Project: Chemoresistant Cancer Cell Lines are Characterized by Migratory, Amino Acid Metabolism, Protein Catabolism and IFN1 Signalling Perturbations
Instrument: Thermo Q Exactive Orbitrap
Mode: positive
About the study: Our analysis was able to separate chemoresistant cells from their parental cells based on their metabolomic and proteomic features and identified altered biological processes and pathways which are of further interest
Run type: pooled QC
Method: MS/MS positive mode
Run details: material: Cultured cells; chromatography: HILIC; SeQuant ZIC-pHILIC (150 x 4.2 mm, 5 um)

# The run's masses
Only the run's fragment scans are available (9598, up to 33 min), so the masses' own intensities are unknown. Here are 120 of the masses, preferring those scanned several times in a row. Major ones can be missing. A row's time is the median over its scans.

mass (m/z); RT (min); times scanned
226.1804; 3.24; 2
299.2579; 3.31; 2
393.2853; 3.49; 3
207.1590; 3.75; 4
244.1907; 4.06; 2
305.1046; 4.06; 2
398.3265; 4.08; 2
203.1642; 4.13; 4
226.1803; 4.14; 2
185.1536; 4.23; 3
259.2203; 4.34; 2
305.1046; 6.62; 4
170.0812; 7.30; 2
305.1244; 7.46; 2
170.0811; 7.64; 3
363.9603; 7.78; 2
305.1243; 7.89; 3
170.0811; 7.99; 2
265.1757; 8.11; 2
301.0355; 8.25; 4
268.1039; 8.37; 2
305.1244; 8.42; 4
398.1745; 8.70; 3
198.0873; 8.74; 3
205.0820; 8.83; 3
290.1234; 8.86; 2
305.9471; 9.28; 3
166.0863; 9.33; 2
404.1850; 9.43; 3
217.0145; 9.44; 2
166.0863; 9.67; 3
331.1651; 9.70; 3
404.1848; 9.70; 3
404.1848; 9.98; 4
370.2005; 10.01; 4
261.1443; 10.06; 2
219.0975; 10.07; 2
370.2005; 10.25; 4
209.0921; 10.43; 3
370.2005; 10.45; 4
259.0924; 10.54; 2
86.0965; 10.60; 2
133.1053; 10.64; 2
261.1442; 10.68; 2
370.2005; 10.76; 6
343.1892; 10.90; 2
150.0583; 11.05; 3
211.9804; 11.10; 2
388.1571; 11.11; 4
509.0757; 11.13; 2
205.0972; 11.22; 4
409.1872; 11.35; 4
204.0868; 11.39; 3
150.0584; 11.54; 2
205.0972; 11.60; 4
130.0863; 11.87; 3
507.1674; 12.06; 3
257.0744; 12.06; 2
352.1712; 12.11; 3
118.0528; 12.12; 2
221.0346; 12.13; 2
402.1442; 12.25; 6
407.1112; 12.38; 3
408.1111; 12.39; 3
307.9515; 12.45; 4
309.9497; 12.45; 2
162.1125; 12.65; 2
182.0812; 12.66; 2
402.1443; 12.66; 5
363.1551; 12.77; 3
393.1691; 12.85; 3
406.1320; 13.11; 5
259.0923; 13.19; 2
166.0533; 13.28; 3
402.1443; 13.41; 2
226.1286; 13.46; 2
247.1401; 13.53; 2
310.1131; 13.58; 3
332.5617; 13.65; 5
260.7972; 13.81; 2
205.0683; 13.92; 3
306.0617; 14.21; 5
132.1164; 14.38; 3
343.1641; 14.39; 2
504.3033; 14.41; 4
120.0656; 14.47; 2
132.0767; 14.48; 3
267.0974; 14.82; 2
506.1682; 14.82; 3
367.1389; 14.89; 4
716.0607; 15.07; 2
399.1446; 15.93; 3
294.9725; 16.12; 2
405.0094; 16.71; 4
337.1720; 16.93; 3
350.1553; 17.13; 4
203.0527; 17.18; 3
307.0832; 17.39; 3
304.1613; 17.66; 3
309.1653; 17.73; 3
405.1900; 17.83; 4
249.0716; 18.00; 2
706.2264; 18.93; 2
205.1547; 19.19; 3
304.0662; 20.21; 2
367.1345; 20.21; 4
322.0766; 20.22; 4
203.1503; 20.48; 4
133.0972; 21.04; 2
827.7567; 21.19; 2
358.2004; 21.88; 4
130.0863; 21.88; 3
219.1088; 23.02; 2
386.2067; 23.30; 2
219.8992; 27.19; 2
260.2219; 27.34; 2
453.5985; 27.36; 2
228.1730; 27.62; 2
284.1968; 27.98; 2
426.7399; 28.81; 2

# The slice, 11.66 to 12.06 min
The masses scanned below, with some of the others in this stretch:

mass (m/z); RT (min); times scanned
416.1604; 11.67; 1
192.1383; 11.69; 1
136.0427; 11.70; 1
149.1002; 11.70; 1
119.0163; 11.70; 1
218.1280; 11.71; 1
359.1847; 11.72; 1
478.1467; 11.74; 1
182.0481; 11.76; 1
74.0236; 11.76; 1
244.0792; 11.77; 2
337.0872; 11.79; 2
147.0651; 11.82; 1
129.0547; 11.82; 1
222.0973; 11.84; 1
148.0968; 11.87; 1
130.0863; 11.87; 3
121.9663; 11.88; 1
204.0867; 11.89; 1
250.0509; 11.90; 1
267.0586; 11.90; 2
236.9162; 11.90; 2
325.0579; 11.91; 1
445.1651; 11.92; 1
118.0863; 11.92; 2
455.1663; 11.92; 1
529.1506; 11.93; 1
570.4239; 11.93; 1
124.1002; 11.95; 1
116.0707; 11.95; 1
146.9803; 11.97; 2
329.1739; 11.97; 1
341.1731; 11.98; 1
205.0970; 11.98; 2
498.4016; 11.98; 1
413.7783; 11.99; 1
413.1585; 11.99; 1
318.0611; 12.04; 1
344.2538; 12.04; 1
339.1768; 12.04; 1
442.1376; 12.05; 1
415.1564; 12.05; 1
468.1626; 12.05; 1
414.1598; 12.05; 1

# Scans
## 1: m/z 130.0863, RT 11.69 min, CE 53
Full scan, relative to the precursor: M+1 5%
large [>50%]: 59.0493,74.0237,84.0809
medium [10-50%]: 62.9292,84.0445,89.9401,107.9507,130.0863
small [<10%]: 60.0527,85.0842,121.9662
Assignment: Composition C6H12NO2+; not identified further. Confidence 0.99.
Annotated peaks:
59.0493 C3H7O+ (C3H5NO lost)
74.0237 C2H4NO2+ (C4H8 lost)
84.0445 C4H6NO+ (C2H6O lost)
84.0809 C5H10N+ (CH2O2 lost)
130.0863 precursor

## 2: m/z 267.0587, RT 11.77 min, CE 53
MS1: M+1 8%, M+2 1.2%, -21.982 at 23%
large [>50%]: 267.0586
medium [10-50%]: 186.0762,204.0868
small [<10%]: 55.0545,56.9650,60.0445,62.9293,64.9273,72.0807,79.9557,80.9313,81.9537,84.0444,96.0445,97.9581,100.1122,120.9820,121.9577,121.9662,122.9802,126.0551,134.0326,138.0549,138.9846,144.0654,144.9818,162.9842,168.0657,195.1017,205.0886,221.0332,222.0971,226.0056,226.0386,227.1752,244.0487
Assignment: Low-mass fragments fit 168.0657 C8H10NO3+, 144.0654 C6H10NO3+, 138.0549 C7H8NO2+, 126.0551 C6H8NO2+, 96.0445 C5H6NO+, 84.0444 C4H6NO+, 72.0807 C4H10N+, 60.0445 C2H6NO+, 55.0545 C4H7+.

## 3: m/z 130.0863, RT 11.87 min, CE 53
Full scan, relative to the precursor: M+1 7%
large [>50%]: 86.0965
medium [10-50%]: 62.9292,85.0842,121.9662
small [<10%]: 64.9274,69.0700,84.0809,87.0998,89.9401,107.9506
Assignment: Composition C6H12NO2+; not identified further. Confidence 0.99.
Annotated peaks:
69.0700 C5H9+ (CH3NO2 lost)
84.0809 C5H10N+ (CH2O2 lost)
86.0965 C5H12N+ (CO2 lost)

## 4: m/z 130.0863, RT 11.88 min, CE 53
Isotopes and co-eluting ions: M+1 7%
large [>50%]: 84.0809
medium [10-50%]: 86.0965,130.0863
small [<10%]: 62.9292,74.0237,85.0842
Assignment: Ion C6H12NO2+, likely [M+H]+ of C6H11NO2; structure open. Confidence 0.96.
Candidates for C6H11NO2 [M+H]+, with the chance of each:
Pipecolic acid, O=C(O)C1CCCCN1: 0.30
2-iminohexanoic acid, CCCCC(=N)C(=O)O: 0.04
1-Piperidine carboxylic acid, O=C(O)N1CCCCC1: 0.04
2-imino-3-methylpentanoic acid, CCC(C)C(=N)C(=O)O: 0.03
none of these: 0.59
Annotated peaks:
84.0809 C5H10N+ (CH2O2 lost)
86.0965 C5H12N+ (CO2 lost)
130.0863 precursor

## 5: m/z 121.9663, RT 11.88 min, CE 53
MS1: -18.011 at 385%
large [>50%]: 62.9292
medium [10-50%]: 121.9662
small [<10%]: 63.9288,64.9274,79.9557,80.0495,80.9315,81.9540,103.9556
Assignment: Reads as inorganic or metal-containing ion. Confidence 0.80.

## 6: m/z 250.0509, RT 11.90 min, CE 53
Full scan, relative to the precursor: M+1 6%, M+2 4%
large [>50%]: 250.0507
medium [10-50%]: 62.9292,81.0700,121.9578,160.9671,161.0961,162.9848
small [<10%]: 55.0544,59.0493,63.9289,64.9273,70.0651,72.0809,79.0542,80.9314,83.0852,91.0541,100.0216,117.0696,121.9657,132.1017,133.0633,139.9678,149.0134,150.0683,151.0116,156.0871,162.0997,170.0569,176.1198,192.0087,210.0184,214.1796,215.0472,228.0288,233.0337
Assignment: Low-mass fragments fit 117.0696 C9H9+, 72.0809 C4H10N+, 70.0651 C4H8N+, 59.0493 C3H7O+, 55.0544 C4H7+.

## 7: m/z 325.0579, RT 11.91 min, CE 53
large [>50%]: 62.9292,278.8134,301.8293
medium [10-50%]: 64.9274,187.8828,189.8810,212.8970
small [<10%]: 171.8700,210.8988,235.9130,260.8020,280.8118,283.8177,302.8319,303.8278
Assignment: Reads as inorganic or metal-containing ion. Confidence 0.65. The spectrum may be mixed.

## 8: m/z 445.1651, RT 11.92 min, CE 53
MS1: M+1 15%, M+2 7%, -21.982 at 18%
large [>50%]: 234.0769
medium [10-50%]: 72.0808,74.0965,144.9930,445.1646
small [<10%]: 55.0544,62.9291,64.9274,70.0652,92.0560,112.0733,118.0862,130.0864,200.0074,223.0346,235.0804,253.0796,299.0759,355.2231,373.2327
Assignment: Low-mass fragments fit 74.0965 C4H12N+, 72.0808 C4H10N+, 70.0652 C4H8N+.

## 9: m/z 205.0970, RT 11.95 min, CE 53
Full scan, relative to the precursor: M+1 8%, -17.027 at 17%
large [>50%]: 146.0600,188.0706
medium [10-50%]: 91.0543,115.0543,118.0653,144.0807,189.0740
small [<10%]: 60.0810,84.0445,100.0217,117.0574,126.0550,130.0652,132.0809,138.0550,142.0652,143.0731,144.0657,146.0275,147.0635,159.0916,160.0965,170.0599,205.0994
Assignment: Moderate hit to Tryptophan, NC(Cc1c[nH]c2ccccc12)C(=O)O; C11H12N2O2 as [M+H]+. The formula is firmer than the structure.
Annotated peaks:
91.0543 C7H7+
115.0543 C9H7+ (C2H6N2O2 lost)
118.0653 C8H8N+ (C3H5NO2 lost)
130.0652 C9H8N+ (C2H5NO2 lost)
132.0809 C9H10N+ (C2H3NO2 lost)
142.0652 C10H8N+ (CH5NO2 lost)
144.0807 C10H10N+ (CH3NO2 lost)
146.0600 C9H8NO+ (C2H5NO lost)
159.0916 C10H11N2+ (CH2O2 lost)
170.0599 C11H8NO+ (H2O + NH3 lost)
188.0706 C11H10NO2+ (NH3 lost)
205.0994 precursor

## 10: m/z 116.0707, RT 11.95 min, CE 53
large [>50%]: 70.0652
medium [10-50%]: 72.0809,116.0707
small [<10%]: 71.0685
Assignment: [M+H]+ of C5H9NO2, probably Proline, O=C(O)C1CCCN1. Confidence 0.78.
Candidates for C5H9NO2 [M+H]+, with the chance of each:
Proline, O=C(O)C1CCCN1: 0.78
none of these: 0.22
Annotated peaks:
70.0652 C4H8N+ pyrrolinium (proline/pyrrolidine immonium)
72.0809 C4H10N+ (CO2 lost)
116.0707 precursor

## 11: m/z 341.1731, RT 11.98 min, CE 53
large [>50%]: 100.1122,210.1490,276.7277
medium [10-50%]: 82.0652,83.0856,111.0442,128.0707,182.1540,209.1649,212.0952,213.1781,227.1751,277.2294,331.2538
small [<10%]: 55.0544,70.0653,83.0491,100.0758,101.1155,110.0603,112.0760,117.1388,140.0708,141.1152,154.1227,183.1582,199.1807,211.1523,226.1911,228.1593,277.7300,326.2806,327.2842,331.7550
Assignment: Low-mass fragments fit 128.0707 C6H10NO2+, 117.1388 C6H17N2+, 111.0442 C6H7O2+, 110.0603 C6H8NO+, 100.1122 C6H14N+, 100.0758 C5H10NO+, 83.0856 C6H11+, 83.0491 C5H7O+, 82.0652 C5H8N+. The spectrum may be mixed.

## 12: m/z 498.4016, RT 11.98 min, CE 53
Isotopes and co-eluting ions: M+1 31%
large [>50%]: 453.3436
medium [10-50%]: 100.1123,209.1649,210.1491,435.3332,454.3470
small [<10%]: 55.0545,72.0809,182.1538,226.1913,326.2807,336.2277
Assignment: Neutral losses: C2H7N to 453.3436. Low-mass fragments fit 100.1123 C6H14N+, 55.0545 C4H7+.

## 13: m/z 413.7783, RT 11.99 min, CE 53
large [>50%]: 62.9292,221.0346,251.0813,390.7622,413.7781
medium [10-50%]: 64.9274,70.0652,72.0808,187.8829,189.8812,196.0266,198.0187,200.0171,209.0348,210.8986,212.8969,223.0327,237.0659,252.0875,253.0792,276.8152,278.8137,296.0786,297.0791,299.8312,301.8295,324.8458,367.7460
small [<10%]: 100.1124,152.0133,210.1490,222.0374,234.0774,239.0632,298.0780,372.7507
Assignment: Low-mass fragments fit 100.1124 C6H14N+, 72.0808 C4H10N+, 70.0652 C4H8N+. The spectrum may be mixed.

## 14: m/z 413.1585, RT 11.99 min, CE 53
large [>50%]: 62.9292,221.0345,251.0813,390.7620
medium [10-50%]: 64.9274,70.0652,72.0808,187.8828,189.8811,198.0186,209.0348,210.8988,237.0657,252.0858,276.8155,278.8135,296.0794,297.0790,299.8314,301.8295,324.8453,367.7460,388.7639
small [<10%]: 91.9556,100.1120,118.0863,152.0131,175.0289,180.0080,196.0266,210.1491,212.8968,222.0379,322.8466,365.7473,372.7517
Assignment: Low-mass fragments fit 118.0863 C5H12NO2+, 100.1120 C6H14N+, 72.0808 C4H10N+, 70.0652 C4H8N+. The spectrum may be mixed.

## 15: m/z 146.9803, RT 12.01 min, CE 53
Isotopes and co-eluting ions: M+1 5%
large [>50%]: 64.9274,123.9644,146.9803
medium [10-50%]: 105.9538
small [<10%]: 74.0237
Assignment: Reads as inorganic or metal-containing ion. Confidence 0.80.

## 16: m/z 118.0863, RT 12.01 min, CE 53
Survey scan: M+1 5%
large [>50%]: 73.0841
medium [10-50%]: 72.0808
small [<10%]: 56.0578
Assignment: Composition C5H12NO2+; not identified further. Some main peaks are unassigned, so the spectrum may be mixed.

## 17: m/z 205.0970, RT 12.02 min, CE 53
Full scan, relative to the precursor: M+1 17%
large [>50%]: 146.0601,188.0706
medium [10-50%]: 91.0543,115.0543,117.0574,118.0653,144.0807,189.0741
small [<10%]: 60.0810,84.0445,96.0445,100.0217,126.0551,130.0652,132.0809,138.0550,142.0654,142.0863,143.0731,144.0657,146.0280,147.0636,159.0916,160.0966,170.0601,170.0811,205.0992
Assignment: [M+H]+ of C11H12N2O2. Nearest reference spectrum Tryptophan, NC(Cc1c[nH]c2ccccc12)C(=O)O; the fit is partial, so an isomer is as likely.
Annotated peaks:
91.0543 C7H7+
115.0543 C9H7+ (C2H6N2O2 lost)
117.0574 C8H7N+•
118.0653 C8H8N+ (C3H5NO2 lost)
130.0652 C9H8N+ (C2H5NO2 lost)
132.0809 C9H10N+ (C2H3NO2 lost)
142.0654 C10H8N+ (CH5NO2 lost)
144.0807 C10H10N+ (CH3NO2 lost)
146.0601 C9H8NO+ (C2H5NO lost)
159.0916 C10H11N2+ (CH2O2 lost)
170.0601 C11H8NO+ (H2O + NH3 lost)
188.0706 C11H10NO2+ (NH3 lost)
205.0992 precursor

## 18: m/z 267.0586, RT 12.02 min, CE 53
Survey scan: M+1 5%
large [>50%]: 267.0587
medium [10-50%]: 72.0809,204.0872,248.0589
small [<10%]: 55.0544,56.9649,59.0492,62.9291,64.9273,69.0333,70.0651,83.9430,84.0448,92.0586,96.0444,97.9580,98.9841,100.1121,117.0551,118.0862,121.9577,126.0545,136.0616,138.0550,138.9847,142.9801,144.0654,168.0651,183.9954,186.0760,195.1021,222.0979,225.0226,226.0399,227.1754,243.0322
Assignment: Low-mass fragments fit 144.0654 C6H10NO3+, 138.0550 C7H8NO2+, 136.0616 C5H6N5+, 117.0551 C5H9O3+, 96.0444 C5H6NO+, 84.0448 C4H6NO+, 72.0809 C4H10N+, 70.0651 C4H8N+, 69.0333 C4H5O+, 59.0492 C3H7O+, 55.0544 C4H7+.

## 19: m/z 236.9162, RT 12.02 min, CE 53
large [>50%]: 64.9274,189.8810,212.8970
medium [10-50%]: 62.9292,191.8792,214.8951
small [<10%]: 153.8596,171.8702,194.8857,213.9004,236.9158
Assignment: Reads as inorganic or metal-containing ion. Confidence 0.80.

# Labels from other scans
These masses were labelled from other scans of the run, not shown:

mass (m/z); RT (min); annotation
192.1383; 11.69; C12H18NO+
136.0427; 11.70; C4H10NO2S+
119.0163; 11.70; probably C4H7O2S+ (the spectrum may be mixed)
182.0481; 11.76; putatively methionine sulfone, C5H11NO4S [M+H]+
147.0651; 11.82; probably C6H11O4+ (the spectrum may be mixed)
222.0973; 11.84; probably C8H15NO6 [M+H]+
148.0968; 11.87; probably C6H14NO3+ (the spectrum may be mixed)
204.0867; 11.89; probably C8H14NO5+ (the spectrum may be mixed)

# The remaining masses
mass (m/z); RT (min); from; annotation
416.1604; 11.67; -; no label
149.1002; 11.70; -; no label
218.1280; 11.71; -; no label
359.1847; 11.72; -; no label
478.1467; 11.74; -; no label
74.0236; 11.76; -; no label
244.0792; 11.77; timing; probably [M+Na]+ of the molecule that gives 222.0973 (C8H15NO6)
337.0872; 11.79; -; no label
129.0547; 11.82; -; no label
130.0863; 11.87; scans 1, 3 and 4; probably C6H11NO2 [M+H]+
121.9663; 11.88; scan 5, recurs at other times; probably an inorganic or metal-containing ion (perhaps background, or a peak's tail)
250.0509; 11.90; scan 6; no label
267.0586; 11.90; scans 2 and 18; no label
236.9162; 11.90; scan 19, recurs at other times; probably an inorganic or metal-containing ion (perhaps background, or a peak's tail)
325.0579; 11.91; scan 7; probably an inorganic or metal-containing ion
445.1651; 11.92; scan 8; no label
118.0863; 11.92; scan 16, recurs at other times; probably C5H12NO2+ (the spectrum may be mixed) (perhaps background, or a peak's tail)
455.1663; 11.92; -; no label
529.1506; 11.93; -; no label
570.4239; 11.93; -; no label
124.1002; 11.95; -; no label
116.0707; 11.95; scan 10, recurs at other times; likely Proline, C5H9NO2 [M+H]+ (perhaps background, or a peak's tail)
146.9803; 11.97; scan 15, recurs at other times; probably an inorganic or metal-containing ion (perhaps background, or a peak's tail)
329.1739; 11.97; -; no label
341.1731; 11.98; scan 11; no label
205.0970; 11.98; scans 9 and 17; tentatively Tryptophan or an isomer, C11H12N2O2 [M+H]+
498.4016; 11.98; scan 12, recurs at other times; no label (perhaps background, or a peak's tail)
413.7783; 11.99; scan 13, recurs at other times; no label (perhaps background, or a peak's tail)
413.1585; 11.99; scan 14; no label
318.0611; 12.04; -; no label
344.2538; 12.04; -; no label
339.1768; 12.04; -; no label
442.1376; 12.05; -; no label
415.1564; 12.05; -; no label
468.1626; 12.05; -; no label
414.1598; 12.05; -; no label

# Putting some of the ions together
- At 11.84 min, 2 masses probably come from one molecule, C8H15NO6: 222.0973 [M+H]+ and 244.0792 [M+Na]+.